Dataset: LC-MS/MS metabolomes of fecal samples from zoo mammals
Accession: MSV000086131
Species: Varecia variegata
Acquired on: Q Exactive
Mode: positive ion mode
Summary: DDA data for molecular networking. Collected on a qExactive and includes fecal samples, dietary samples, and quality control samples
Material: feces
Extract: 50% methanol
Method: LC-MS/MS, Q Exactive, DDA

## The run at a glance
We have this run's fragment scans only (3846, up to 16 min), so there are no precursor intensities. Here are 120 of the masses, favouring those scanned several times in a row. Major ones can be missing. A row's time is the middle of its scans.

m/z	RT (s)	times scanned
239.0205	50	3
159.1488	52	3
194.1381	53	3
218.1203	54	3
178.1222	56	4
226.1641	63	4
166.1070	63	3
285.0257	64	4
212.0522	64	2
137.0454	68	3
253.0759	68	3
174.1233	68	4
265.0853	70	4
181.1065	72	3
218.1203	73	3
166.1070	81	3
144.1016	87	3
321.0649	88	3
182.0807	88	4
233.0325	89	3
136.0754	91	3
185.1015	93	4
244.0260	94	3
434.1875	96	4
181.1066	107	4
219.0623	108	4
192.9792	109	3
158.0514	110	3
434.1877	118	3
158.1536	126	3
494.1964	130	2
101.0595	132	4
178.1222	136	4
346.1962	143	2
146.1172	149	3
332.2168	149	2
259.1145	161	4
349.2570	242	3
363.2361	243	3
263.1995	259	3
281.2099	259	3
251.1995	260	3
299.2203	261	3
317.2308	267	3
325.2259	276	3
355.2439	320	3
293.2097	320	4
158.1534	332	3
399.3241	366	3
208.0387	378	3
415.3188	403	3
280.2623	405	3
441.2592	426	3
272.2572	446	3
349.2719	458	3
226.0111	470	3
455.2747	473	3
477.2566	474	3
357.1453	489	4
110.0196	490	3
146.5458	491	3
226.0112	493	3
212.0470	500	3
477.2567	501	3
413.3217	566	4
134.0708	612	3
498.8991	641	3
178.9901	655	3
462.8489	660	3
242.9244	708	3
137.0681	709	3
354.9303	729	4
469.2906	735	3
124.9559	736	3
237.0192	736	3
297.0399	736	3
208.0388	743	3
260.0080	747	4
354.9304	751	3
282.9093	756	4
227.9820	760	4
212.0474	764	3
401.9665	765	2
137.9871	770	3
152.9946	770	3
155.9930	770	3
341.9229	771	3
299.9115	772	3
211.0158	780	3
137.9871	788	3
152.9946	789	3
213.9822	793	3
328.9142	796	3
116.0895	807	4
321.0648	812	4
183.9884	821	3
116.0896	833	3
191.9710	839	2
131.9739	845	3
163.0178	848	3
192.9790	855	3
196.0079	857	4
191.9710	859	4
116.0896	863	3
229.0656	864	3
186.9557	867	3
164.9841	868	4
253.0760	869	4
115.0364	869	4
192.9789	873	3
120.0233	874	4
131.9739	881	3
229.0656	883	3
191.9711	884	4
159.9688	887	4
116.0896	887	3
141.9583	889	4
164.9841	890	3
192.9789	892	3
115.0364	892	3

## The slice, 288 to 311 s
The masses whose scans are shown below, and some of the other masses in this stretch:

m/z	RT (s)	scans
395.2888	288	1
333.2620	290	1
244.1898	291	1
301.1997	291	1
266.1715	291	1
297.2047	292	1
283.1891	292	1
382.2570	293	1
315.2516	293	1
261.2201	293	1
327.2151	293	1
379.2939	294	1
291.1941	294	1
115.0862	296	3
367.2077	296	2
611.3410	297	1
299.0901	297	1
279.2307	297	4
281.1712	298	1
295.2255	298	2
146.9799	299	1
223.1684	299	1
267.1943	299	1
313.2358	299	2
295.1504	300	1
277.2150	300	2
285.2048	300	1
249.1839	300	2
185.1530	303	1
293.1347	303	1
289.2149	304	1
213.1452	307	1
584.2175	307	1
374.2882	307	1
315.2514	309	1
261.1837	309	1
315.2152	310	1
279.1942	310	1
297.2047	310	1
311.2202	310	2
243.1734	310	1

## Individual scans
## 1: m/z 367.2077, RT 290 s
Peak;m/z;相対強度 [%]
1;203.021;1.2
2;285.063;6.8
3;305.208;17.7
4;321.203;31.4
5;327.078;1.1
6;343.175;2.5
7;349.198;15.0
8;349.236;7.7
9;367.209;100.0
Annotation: Ion formula probably C18H32NaO6+. A better scan would help confirm this. Estimated probability 0.80.
Assigned peaks:
m/z 305.208 C17H30NaO3+ (CH2O3 lost)
m/z 321.203 C17H30NaO4+ (CH2O2 lost)
m/z 349.198 C18H30NaO5+ (H2O lost)
m/z 367.209 C18H32NaO6+ (precursor)

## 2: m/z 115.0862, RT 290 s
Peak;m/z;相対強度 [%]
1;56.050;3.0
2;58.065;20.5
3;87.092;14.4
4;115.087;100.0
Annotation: [M+H]+ of C5H10N2O; best candidate, uncertain: 1,3-Dimethyl-2-imidazolidinone, CN1CCN(C)C1=O. Estimated probability 0.68.
Candidates for C5H10N2O [M+H]+, with the chance of each:
0.68 1,3-Dimethyl-2-imidazolidinone, CN1CCN(C)C1=O
0.07 1-methylpiperazin-2-one, CN1CCNCC1=O
0.25 other
Assigned peaks:
m/z 56.050 C3H6N+ (C2H5NO lost)
m/z 58.065 C3H8N+ (C2H3NO lost)
m/z 87.092 C4H11N2+ (CO lost)
m/z 115.087 C5H11N2O+ (precursor)

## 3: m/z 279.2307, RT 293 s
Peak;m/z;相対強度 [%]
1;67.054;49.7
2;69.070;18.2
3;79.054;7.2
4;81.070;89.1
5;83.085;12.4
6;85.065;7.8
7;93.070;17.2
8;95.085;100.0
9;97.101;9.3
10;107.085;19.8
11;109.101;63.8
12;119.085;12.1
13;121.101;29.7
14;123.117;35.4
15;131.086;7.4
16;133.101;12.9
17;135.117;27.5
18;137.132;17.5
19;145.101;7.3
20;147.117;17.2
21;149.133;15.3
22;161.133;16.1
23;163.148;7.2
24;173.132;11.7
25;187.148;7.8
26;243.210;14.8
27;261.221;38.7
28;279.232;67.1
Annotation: Ion formula C18H31O2+; adduct and structure open. Estimated probability 1.00. Class: Fatty Acyls.
Assigned peaks:
m/z 67.054 C5H7+
m/z 69.070 C5H9+
m/z 79.054 C6H7+
m/z 81.070 C6H9+ (C12H22O2 lost)
m/z 83.085 C6H11+ (C12H20O2 lost)
m/z 85.065 C5H9O+ (C13H22O lost)
m/z 93.070 C7H9+ (C11H22O2 lost)
m/z 95.085 C7H11+ (C11H20O2 lost)
m/z 97.101 C7H13+ (C11H18O2 lost)
m/z 107.085 C8H11+ (C10H20O2 lost)
m/z 109.101 C8H13+ (C10H18O2 lost)
m/z 119.085 C9H11+ (C9H20O2 lost)
m/z 121.101 C9H13+ (C9H18O2 lost)
m/z 123.117 C9H15+ (C9H16O2 lost)
m/z 131.086 C10H11+
m/z 133.101 C10H13+ (C8H18O2 lost)
m/z 135.117 C10H15+ (C8H16O2 lost)
m/z 137.132 C10H17+ (C8H14O2 lost)
m/z 145.101 C11H13+
m/z 147.117 C11H15+ (C7H16O2 lost)
m/z 149.133 C11H17+ (C7H14O2 lost)
m/z 161.133 C12H17+ (C6H14O2 lost)
m/z 163.148 C12H19+ (C6H12O2 lost)
m/z 243.210 C18H27+ (2 H2O lost)
m/z 261.221 C18H29O+ (H2O lost)
m/z 279.232 C18H31O2+ (precursor)

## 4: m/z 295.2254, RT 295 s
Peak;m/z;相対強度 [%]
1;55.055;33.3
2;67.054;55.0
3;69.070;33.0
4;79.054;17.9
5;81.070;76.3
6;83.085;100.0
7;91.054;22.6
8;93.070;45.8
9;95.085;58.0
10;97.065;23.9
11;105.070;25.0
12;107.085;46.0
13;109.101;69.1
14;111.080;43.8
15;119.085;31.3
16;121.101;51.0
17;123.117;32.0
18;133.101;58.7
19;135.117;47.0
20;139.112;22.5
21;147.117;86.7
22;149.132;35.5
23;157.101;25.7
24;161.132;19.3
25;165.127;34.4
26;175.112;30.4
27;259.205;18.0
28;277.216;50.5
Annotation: Ion formula C18H31O3+; adduct and structure open. Estimated probability 1.00.
Assigned peaks:
m/z 55.055 C4H7+
m/z 67.054 C5H7+
m/z 69.070 C5H9+
m/z 79.054 C6H7+
m/z 81.070 C6H9+
m/z 83.085 C6H11+
m/z 91.054 C7H7+
m/z 93.070 C7H9+
m/z 95.085 C7H11+
m/z 97.065 C6H9O+ (C12H22O2 lost)
m/z 105.070 C8H9+ (C10H22O3 lost)
m/z 107.085 C8H11+ (C10H20O3 lost)
m/z 109.101 C8H13+ (C10H18O3 lost)
m/z 111.080 C7H11O+ (C11H20O2 lost)
m/z 119.085 C9H11+ (C9H20O3 lost)
m/z 121.101 C9H13+ (C9H18O3 lost)
m/z 123.117 C9H15+ (C9H16O3 lost)
m/z 133.101 C10H13+ (C8H18O3 lost)
m/z 135.117 C10H15+ (C8H16O3 lost)
m/z 139.112 C9H15O+ (C9H16O2 lost)
m/z 147.117 C11H15+ (C7H16O3 lost)
m/z 149.132 C11H17+ (C7H14O3 lost)
m/z 157.101 C12H13+
m/z 161.132 C12H17+ (C6H14O3 lost)
m/z 165.127 C11H17O+ (C7H14O2 lost)
m/z 259.205 C18H27O+ (2 H2O lost)
m/z 277.216 C18H29O2+ (H2O lost)

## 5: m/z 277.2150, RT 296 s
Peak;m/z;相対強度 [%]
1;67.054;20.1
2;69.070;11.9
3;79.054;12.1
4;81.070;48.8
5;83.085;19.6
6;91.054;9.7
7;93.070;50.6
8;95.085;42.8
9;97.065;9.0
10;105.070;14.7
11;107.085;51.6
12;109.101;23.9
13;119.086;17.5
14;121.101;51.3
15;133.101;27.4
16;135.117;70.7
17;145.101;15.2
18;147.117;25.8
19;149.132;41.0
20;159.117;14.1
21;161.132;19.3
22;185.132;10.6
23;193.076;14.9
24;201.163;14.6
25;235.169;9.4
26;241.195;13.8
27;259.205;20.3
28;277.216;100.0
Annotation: Ion formula C18H29O2+; adduct and structure open. Estimated probability 1.00.
Assigned peaks:
m/z 67.054 C5H7+
m/z 69.070 C5H9+
m/z 79.054 C6H7+ (C12H22O2 lost)
m/z 81.070 C6H9+ (C12H20O2 lost)
m/z 83.085 C6H11+ (C12H18O2 lost)
m/z 91.054 C7H7+ (C11H22O2 lost)
m/z 93.070 C7H9+ (C11H20O2 lost)
m/z 95.085 C7H11+ (C11H18O2 lost)
m/z 97.065 C6H9O+ (C12H20O lost)
m/z 105.070 C8H9+ (C10H20O2 lost)
m/z 107.085 C8H11+ (C10H18O2 lost)
m/z 109.101 C8H13+ (C10H16O2 lost)
m/z 119.086 C9H11+ (C9H18O2 lost)
m/z 121.101 C9H13+ (C9H16O2 lost)
m/z 133.101 C10H13+ (C8H16O2 lost)
m/z 135.117 C10H15+ (C8H14O2 lost)
m/z 145.101 C11H13+ (C7H16O2 lost)
m/z 147.117 C11H15+ (C7H14O2 lost)
m/z 149.132 C11H17+ (C7H12O2 lost)
m/z 159.117 C12H15+ (C6H14O2 lost)
m/z 161.132 C12H17+ (C6H12O2 lost)
m/z 201.163 C15H21+ (C3H8O2 lost)
m/z 235.169 C15H23O2+ (C3H6 lost)
m/z 241.195 C18H25+ (2 H2O lost)
m/z 259.205 C18H27O+ (H2O lost)
m/z 277.216 C18H29O2+ (precursor)

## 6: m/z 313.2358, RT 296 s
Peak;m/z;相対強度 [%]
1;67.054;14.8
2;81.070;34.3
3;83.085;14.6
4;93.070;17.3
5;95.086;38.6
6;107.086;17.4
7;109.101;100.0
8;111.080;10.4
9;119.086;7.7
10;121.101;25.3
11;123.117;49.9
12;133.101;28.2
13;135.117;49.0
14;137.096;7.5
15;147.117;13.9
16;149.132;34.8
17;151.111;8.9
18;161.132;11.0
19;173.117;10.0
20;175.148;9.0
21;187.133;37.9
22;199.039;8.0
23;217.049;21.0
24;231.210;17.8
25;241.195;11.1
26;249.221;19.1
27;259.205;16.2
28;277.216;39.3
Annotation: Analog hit: FA 18:2;O3 | [M+H-H2O]+ | delta +2.0157 | +H2. 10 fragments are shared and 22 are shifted. Ion formula C18H33O4+. The link is tentative.
Assigned peaks:
m/z 67.054 C5H7+
m/z 81.070 C6H9+
m/z 83.085 C6H11+
m/z 93.070 C7H9+
m/z 95.086 C7H11+
m/z 107.086 C8H11+
m/z 109.101 C8H13+
m/z 111.080 C7H11O+
m/z 119.086 C9H11+
m/z 121.101 C9H13+ (C9H20O4 lost)
m/z 123.117 C9H15+ (C9H18O4 lost)
m/z 133.101 C10H13+
m/z 135.117 C10H15+ (C8H18O4 lost)
m/z 137.096 C9H13O+ (C9H20O3 lost)
m/z 147.117 C11H15+
m/z 149.132 C11H17+ (C7H16O4 lost)
m/z 151.111 C10H15O+ (C8H18O3 lost)
m/z 161.132 C12H17+
m/z 231.210 C17H27+
m/z 241.195 C18H25+
m/z 259.205 C18H27O+ (3 H2O lost)
m/z 277.216 C18H29O2+ (2 H2O lost)

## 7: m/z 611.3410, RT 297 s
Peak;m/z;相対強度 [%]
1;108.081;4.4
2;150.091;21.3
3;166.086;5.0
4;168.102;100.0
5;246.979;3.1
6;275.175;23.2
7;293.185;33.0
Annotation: Ion formula probably C33H47N4O7+. Estimated probability 0.83. Class: Tetrapyrroles and derivatives. A better scan would help confirm this.
Assigned peaks:
m/z 108.081 C7H10N+
m/z 150.091 C9H12NO+
m/z 166.086 C9H12NO2+
m/z 168.102 C9H14NO2+
m/z 275.175 C16H23N2O2+
m/z 293.185 C16H25N2O3+

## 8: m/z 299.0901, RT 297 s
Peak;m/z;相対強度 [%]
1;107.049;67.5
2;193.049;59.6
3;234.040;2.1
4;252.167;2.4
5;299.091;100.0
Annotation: Ion formula C17H15O5+; adduct and structure open. Estimated probability 1.00.
Assigned peaks:
m/z 107.049 C7H7O+ (C10H8O4 lost)
m/z 193.049 C10H9O4+ (C7H6O lost)
m/z 299.091 C17H15O5+ (precursor)

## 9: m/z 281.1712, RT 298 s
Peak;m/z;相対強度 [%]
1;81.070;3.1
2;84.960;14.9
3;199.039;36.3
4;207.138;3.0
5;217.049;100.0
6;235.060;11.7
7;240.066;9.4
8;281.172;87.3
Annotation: Ion formula C14H26NaO4+; adduct and structure open. This ion alone may not settle the call. Some main peaks are unassigned, so the spectrum may be mixed.

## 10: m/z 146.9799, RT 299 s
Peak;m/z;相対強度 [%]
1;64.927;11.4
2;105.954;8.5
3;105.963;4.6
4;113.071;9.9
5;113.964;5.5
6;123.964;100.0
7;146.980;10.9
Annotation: Reads as inorganic or metal-containing ion. Estimated probability 0.80.

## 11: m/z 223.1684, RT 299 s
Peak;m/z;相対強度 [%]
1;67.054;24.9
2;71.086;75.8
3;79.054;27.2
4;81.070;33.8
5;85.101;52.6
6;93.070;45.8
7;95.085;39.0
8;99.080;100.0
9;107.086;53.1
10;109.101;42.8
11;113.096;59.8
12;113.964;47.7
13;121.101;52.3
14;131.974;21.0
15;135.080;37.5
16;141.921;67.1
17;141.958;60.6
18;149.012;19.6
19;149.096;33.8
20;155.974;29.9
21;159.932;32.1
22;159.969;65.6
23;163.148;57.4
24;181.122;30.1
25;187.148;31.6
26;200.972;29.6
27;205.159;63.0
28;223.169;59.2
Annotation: Ion formula C14H23O2+; adduct and structure open. Estimated probability 0.99.
Assigned peaks:
m/z 67.054 C5H7+ (C9H16O2 lost)
m/z 71.086 C5H11+ (C9H12O2 lost)
m/z 79.054 C6H7+ (C8H16O2 lost)
m/z 81.070 C6H9+ (C8H14O2 lost)
m/z 85.101 C6H13+ (C8H10O2 lost)
m/z 93.070 C7H9+ (C7H14O2 lost)
m/z 95.085 C7H11+ (C7H12O2 lost)
m/z 99.080 C6H11O+ (C8H12O lost)
m/z 107.086 C8H11+ (C6H12O2 lost)
m/z 109.101 C8H13+ (C6H10O2 lost)
m/z 113.096 C7H13O+ (C7H10O lost)
m/z 121.101 C9H13+ (C5H10O2 lost)
m/z 135.080 C9H11O+ (C5H12O lost)
m/z 149.096 C10H13O+ (C4H10O lost)
m/z 163.148 C12H19+ (C2H4O2 lost)
m/z 181.122 C11H17O2+ (C3H6 lost)
m/z 187.148 C14H19+ (2 H2O lost)
m/z 205.159 C14H21O+ (H2O lost)
m/z 223.169 C14H23O2+ (precursor)

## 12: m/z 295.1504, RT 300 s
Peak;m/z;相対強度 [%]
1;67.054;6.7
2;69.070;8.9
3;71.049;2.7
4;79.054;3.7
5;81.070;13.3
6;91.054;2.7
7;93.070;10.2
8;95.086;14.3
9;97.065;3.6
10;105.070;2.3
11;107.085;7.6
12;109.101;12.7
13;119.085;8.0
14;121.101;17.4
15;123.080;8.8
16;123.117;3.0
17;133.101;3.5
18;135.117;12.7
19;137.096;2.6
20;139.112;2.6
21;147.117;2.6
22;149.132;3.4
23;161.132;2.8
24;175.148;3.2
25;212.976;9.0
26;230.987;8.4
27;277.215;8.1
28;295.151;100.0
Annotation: Ion formula probably C14H24NaO5+. This ion alone may not settle the call. Estimated probability 0.70.
Assigned peaks:
m/z 67.054 C5H7+
m/z 69.070 C5H9+
m/z 71.049 C4H7O+
m/z 79.054 C6H7+
m/z 81.070 C6H9+
m/z 91.054 C7H7+
m/z 93.070 C7H9+
m/z 95.086 C7H11+
m/z 97.065 C6H9O+ (C8H15NaO4 lost)
m/z 105.070 C8H9+
m/z 107.085 C8H11+ (C6H13NaO5 lost)
m/z 109.101 C8H13+ (C6H11NaO5 lost)
m/z 119.085 C9H11+
m/z 121.101 C9H13+ (C5H11NaO5 lost)
m/z 123.080 C8H11O+ (C6H13NaO4 lost)
m/z 123.117 C9H15+ (C5H9NaO5 lost)
m/z 133.101 C10H13+
m/z 135.117 C10H15+ (C4H9NaO5 lost)
m/z 137.096 C9H13O+ (C5H11NaO4 lost)
m/z 139.112 C9H15O+ (C5H9NaO4 lost)
m/z 147.117 C11H15+
m/z 149.132 C11H17+ (C3H7NaO5 lost)
m/z 161.132 C12H17+
m/z 175.148 C13H19+
m/z 295.151 C14H24NaO5+ (precursor)

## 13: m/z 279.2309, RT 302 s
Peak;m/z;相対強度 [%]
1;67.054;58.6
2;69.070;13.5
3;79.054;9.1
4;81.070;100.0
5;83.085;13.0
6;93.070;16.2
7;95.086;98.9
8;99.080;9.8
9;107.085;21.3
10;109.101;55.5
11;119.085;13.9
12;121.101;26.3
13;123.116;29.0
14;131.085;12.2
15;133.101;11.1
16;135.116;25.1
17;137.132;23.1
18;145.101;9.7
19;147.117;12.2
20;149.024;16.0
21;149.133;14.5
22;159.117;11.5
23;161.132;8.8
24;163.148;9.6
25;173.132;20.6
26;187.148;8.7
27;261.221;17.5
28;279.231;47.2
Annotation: Ion formula C18H31O2+; adduct and structure open. Estimated probability 1.00.
Assigned peaks:
m/z 67.054 C5H7+
m/z 69.070 C5H9+
m/z 79.054 C6H7+
m/z 81.070 C6H9+ (C12H22O2 lost)
m/z 83.085 C6H11+ (C12H20O2 lost)
m/z 93.070 C7H9+ (C11H22O2 lost)
m/z 95.086 C7H11+ (C11H20O2 lost)
m/z 99.080 C6H11O+ (C12H20O lost)
m/z 107.085 C8H11+ (C10H20O2 lost)
m/z 109.101 C8H13+ (C10H18O2 lost)
m/z 119.085 C9H11+ (C9H20O2 lost)
m/z 121.101 C9H13+ (C9H18O2 lost)
m/z 123.116 C9H15+ (C9H16O2 lost)
m/z 131.085 C10H11+
m/z 133.101 C10H13+ (C8H18O2 lost)
m/z 135.116 C10H15+ (C8H16O2 lost)
m/z 137.132 C10H17+ (C8H14O2 lost)
m/z 145.101 C11H13+
m/z 147.117 C11H15+ (C7H16O2 lost)
m/z 149.133 C11H17+ (C7H14O2 lost)
m/z 161.132 C12H17+ (C6H14O2 lost)
m/z 163.148 C12H19+ (C6H12O2 lost)
m/z 261.221 C18H29O+ (H2O lost)
m/z 279.231 C18H31O2+ (precursor)

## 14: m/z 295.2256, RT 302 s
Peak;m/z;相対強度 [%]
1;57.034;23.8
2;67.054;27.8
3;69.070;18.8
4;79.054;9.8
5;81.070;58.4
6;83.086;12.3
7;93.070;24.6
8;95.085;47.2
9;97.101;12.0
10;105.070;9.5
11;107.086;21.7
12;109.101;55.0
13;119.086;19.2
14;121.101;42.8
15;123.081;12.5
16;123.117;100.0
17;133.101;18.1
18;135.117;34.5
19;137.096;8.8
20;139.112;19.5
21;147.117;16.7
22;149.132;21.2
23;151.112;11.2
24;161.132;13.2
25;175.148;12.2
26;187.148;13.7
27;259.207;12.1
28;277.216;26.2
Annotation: Ion formula C18H31O3+; adduct and structure open. Estimated probability 1.00.
Assigned peaks:
m/z 57.034 C3H5O+
m/z 67.054 C5H7+
m/z 69.070 C5H9+
m/z 79.054 C6H7+
m/z 81.070 C6H9+
m/z 83.086 C6H11+
m/z 93.070 C7H9+
m/z 95.085 C7H11+
m/z 97.101 C7H13+ (C11H18O3 lost)
m/z 105.070 C8H9+ (C10H22O3 lost)
m/z 107.086 C8H11+ (C10H20O3 lost)
m/z 109.101 C8H13+ (C10H18O3 lost)
m/z 119.086 C9H11+ (C9H20O3 lost)
m/z 121.101 C9H13+ (C9H18O3 lost)
m/z 123.081 C8H11O+ (C10H20O2 lost)
m/z 123.117 C9H15+ (C9H16O3 lost)
m/z 133.101 C10H13+ (C8H18O3 lost)
m/z 135.117 C10H15+ (C8H16O3 lost)
m/z 137.096 C9H13O+ (C9H18O2 lost)
m/z 139.112 C9H15O+ (C9H16O2 lost)
m/z 147.117 C11H15+ (C7H16O3 lost)
m/z 149.132 C11H17+ (C7H14O3 lost)
m/z 151.112 C10H15O+ (C8H16O2 lost)
m/z 161.132 C12H17+ (C6H14O3 lost)
m/z 175.148 C13H19+ (C5H12O3 lost)
m/z 277.216 C18H29O2+ (H2O lost)

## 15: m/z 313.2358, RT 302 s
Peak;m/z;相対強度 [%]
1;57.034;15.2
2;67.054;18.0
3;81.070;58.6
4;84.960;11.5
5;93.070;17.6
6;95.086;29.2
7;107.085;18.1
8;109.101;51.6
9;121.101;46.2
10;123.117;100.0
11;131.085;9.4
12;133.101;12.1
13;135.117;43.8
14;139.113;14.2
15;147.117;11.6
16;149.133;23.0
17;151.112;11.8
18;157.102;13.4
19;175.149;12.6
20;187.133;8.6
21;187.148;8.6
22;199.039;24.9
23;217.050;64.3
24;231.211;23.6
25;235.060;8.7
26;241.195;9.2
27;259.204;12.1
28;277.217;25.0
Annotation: Ion formula C18H33O4+; adduct and structure open. Estimated probability 1.00.
Assigned peaks:
m/z 57.034 C3H5O+
m/z 67.054 C5H7+
m/z 81.070 C6H9+
m/z 93.070 C7H9+
m/z 95.086 C7H11+
m/z 107.085 C8H11+
m/z 109.101 C8H13+
m/z 121.101 C9H13+ (C9H20O4 lost)
m/z 123.117 C9H15+ (C9H18O4 lost)
m/z 131.085 C10H11+
m/z 133.101 C10H13+
m/z 135.117 C10H15+ (C8H18O4 lost)
m/z 139.113 C9H15O+ (C9H18O3 lost)
m/z 147.117 C11H15+
m/z 149.133 C11H17+ (C7H16O4 lost)
m/z 151.112 C10H15O+ (C8H18O3 lost)
m/z 157.102 C12H13+
m/z 187.133 C10H19O3+ (C8H14O lost)
m/z 231.211 C17H27+
m/z 241.195 C18H25+

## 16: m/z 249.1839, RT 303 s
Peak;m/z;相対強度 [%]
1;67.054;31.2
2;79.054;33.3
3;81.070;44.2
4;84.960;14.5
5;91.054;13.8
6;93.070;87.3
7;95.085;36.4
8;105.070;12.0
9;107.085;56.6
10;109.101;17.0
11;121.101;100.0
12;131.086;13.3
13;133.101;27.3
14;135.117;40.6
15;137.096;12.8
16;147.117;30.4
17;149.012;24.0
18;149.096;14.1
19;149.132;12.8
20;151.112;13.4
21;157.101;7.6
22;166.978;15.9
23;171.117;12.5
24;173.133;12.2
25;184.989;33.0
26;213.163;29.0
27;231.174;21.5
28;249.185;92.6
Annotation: Ion formula C16H25O2+; adduct and structure open. Estimated probability 1.00.
Assigned peaks:
m/z 67.054 C5H7+ (C11H18O2 lost)
m/z 79.054 C6H7+ (C10H18O2 lost)
m/z 81.070 C6H9+ (C10H16O2 lost)
m/z 91.054 C7H7+ (C9H18O2 lost)
m/z 93.070 C7H9+ (C9H16O2 lost)
m/z 95.085 C7H11+ (C9H14O2 lost)
m/z 105.070 C8H9+ (C8H16O2 lost)
m/z 107.085 C8H11+ (C8H14O2 lost)
m/z 109.101 C8H13+ (C8H12O2 lost)
m/z 121.101 C9H13+ (C7H12O2 lost)
m/z 131.086 C10H11+ (C6H14O2 lost)
m/z 133.101 C10H13+ (C6H12O2 lost)
m/z 135.117 C10H15+ (C6H10O2 lost)
m/z 137.096 C9H13O+ (C7H12O lost)
m/z 147.117 C11H15+ (C5H10O2 lost)
m/z 149.096 C10H13O+ (C6H12O lost)
m/z 149.132 C11H17+ (C5H8O2 lost)
m/z 151.112 C10H15O+ (C6H10O lost)
m/z 171.117 C13H15+
m/z 173.133 C13H17+ (C3H8O2 lost)
m/z 213.163 C16H21+ (2 H2O lost)
m/z 231.174 C16H23O+ (H2O lost)
m/z 249.185 C16H25O2+ (precursor)

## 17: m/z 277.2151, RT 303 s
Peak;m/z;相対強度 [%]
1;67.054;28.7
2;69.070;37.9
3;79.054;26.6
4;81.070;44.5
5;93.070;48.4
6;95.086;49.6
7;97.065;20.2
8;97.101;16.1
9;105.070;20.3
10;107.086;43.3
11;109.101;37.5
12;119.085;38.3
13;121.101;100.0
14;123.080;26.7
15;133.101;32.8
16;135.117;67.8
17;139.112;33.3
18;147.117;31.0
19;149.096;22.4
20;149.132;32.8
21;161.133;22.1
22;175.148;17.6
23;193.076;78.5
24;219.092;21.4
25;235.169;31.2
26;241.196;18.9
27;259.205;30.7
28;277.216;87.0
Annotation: Ion formula C18H29O2+; adduct and structure open. Estimated probability 1.00.
Assigned peaks:
m/z 67.054 C5H7+
m/z 69.070 C5H9+
m/z 79.054 C6H7+ (C12H22O2 lost)
m/z 81.070 C6H9+ (C12H20O2 lost)
m/z 93.070 C7H9+ (C11H20O2 lost)
m/z 95.086 C7H11+ (C11H18O2 lost)
m/z 97.065 C6H9O+ (C12H20O lost)
m/z 97.101 C7H13+ (C11H16O2 lost)
m/z 105.070 C8H9+ (C10H20O2 lost)
m/z 107.086 C8H11+ (C10H18O2 lost)
m/z 109.101 C8H13+ (C10H16O2 lost)
m/z 119.085 C9H11+ (C9H18O2 lost)
m/z 121.101 C9H13+ (C9H16O2 lost)
m/z 123.080 C8H11O+ (C10H18O lost)
m/z 133.101 C10H13+ (C8H16O2 lost)
m/z 135.117 C10H15+ (C8H14O2 lost)
m/z 139.112 C9H15O+ (C9H14O lost)
m/z 147.117 C11H15+ (C7H14O2 lost)
m/z 149.096 C10H13O+ (C8H16O lost)
m/z 149.132 C11H17+ (C7H12O2 lost)
m/z 161.133 C12H17+ (C6H12O2 lost)
m/z 175.148 C13H19+ (C5H10O2 lost)
m/z 235.169 C15H23O2+ (C3H6 lost)
m/z 241.196 C18H25+ (2 H2O lost)
m/z 259.205 C18H27O+ (H2O lost)
m/z 277.216 C18H29O2+ (precursor)

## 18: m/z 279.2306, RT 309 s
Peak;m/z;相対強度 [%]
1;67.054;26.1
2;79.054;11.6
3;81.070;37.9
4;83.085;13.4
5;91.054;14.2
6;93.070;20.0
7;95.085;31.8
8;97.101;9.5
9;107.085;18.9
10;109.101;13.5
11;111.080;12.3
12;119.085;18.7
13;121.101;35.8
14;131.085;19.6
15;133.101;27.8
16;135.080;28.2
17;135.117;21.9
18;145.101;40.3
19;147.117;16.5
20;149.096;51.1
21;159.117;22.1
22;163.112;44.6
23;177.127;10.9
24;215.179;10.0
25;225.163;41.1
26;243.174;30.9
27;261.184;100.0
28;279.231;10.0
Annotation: Ion formula C18H31O2+; adduct and structure open. Estimated probability 0.99.
Assigned peaks:
m/z 67.054 C5H7+
m/z 79.054 C6H7+
m/z 81.070 C6H9+ (C12H22O2 lost)
m/z 83.085 C6H11+ (C12H20O2 lost)
m/z 91.054 C7H7+ (C11H24O2 lost)
m/z 93.070 C7H9+ (C11H22O2 lost)
m/z 95.085 C7H11+ (C11H20O2 lost)
m/z 97.101 C7H13+ (C11H18O2 lost)
m/z 107.085 C8H11+ (C10H20O2 lost)
m/z 109.101 C8H13+ (C10H18O2 lost)
m/z 111.080 C7H11O+ (C11H20O lost)
m/z 119.085 C9H11+ (C9H20O2 lost)
m/z 121.101 C9H13+ (C9H18O2 lost)
m/z 131.085 C10H11+
m/z 133.101 C10H13+ (C8H18O2 lost)
m/z 135.080 C9H11O+ (C9H20O lost)
m/z 135.117 C10H15+ (C8H16O2 lost)
m/z 145.101 C11H13+
m/z 147.117 C11H15+ (C7H16O2 lost)
m/z 149.096 C10H13O+ (C8H18O lost)
m/z 163.112 C11H15O+ (C7H16O lost)
m/z 177.127 C12H17O+ (C6H14O lost)
m/z 215.179 C16H23+
m/z 279.231 C18H31O2+ (precursor)

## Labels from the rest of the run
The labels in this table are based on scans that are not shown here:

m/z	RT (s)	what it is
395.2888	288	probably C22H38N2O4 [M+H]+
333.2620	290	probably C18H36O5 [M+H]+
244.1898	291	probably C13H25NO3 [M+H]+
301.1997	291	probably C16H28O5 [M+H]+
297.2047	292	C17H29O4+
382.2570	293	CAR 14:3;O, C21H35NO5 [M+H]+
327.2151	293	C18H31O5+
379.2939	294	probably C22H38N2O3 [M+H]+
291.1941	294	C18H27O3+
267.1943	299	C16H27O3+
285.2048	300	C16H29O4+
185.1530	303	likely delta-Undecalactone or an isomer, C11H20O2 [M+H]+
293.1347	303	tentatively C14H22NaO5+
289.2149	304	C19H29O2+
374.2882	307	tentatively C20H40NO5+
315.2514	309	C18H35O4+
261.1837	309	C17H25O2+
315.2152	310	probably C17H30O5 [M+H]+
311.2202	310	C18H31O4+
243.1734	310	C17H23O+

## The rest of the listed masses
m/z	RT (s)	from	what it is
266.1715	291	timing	probably [M+Na]+ of the molecule that gives 244.1898 (C13H25NO3)
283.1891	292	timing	probably [M+H-H2O]+ of the molecule that gives 301.1997 (C16H28O5)
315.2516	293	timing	probably [M+H-H2O]+ of the molecule that gives 333.2620 (C18H36O5)
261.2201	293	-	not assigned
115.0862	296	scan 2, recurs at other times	tentatively 1,3-Dimethyl-2-imidazolidinone, C5H10N2O [M+H]+ (perhaps background, or a peak's tail)
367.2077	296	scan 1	tentatively C18H32NaO6+
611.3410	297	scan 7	tentatively C33H47N4O7+
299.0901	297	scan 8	C17H15O5+
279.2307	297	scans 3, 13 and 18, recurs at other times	C18H31O2+ (perhaps background, or a peak's tail)
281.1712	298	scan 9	probably C14H26NaO4+ (the spectrum may be mixed)
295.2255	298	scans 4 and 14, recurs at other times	C18H31O3+ (perhaps background, or a peak's tail)
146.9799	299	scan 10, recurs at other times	probably an inorganic or metal-containing ion (perhaps background, or a peak's tail)
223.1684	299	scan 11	C14H23O2+
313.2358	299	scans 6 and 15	C18H33O4+
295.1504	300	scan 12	tentatively C14H24NaO5+
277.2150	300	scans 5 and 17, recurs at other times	C18H29O2+ (perhaps background, or a peak's tail)
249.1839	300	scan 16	C16H25O2+
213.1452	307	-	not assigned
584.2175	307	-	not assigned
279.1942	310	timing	probably [M+H-2H2O]+ of the molecule that gives 315.2152 (C17H30O5)
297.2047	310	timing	probably [M+H-H2O]+ of the molecule that gives 315.2152 (C17H30O5)

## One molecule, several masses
- At 290 s, 2 masses probably come from one molecule, C18H36O5: 333.2620 [M+H]+ and 315.2516 [M+H-H2O]+.
- At 291 s, 2 masses probably come from one molecule, C13H25NO3: 244.1898 [M+H]+ and 266.1715 [M+Na]+.
- At 291 s, 2 masses probably come from one molecule, C16H28O5: 301.1997 [M+H]+ and 283.1891 [M+H-H2O]+.
- At 310 s, 3 masses probably come from one molecule, C17H30O5: 315.2152 [M+H]+, 297.2047 [M+H-H2O]+ and 279.1942 [M+H-2H2O]+.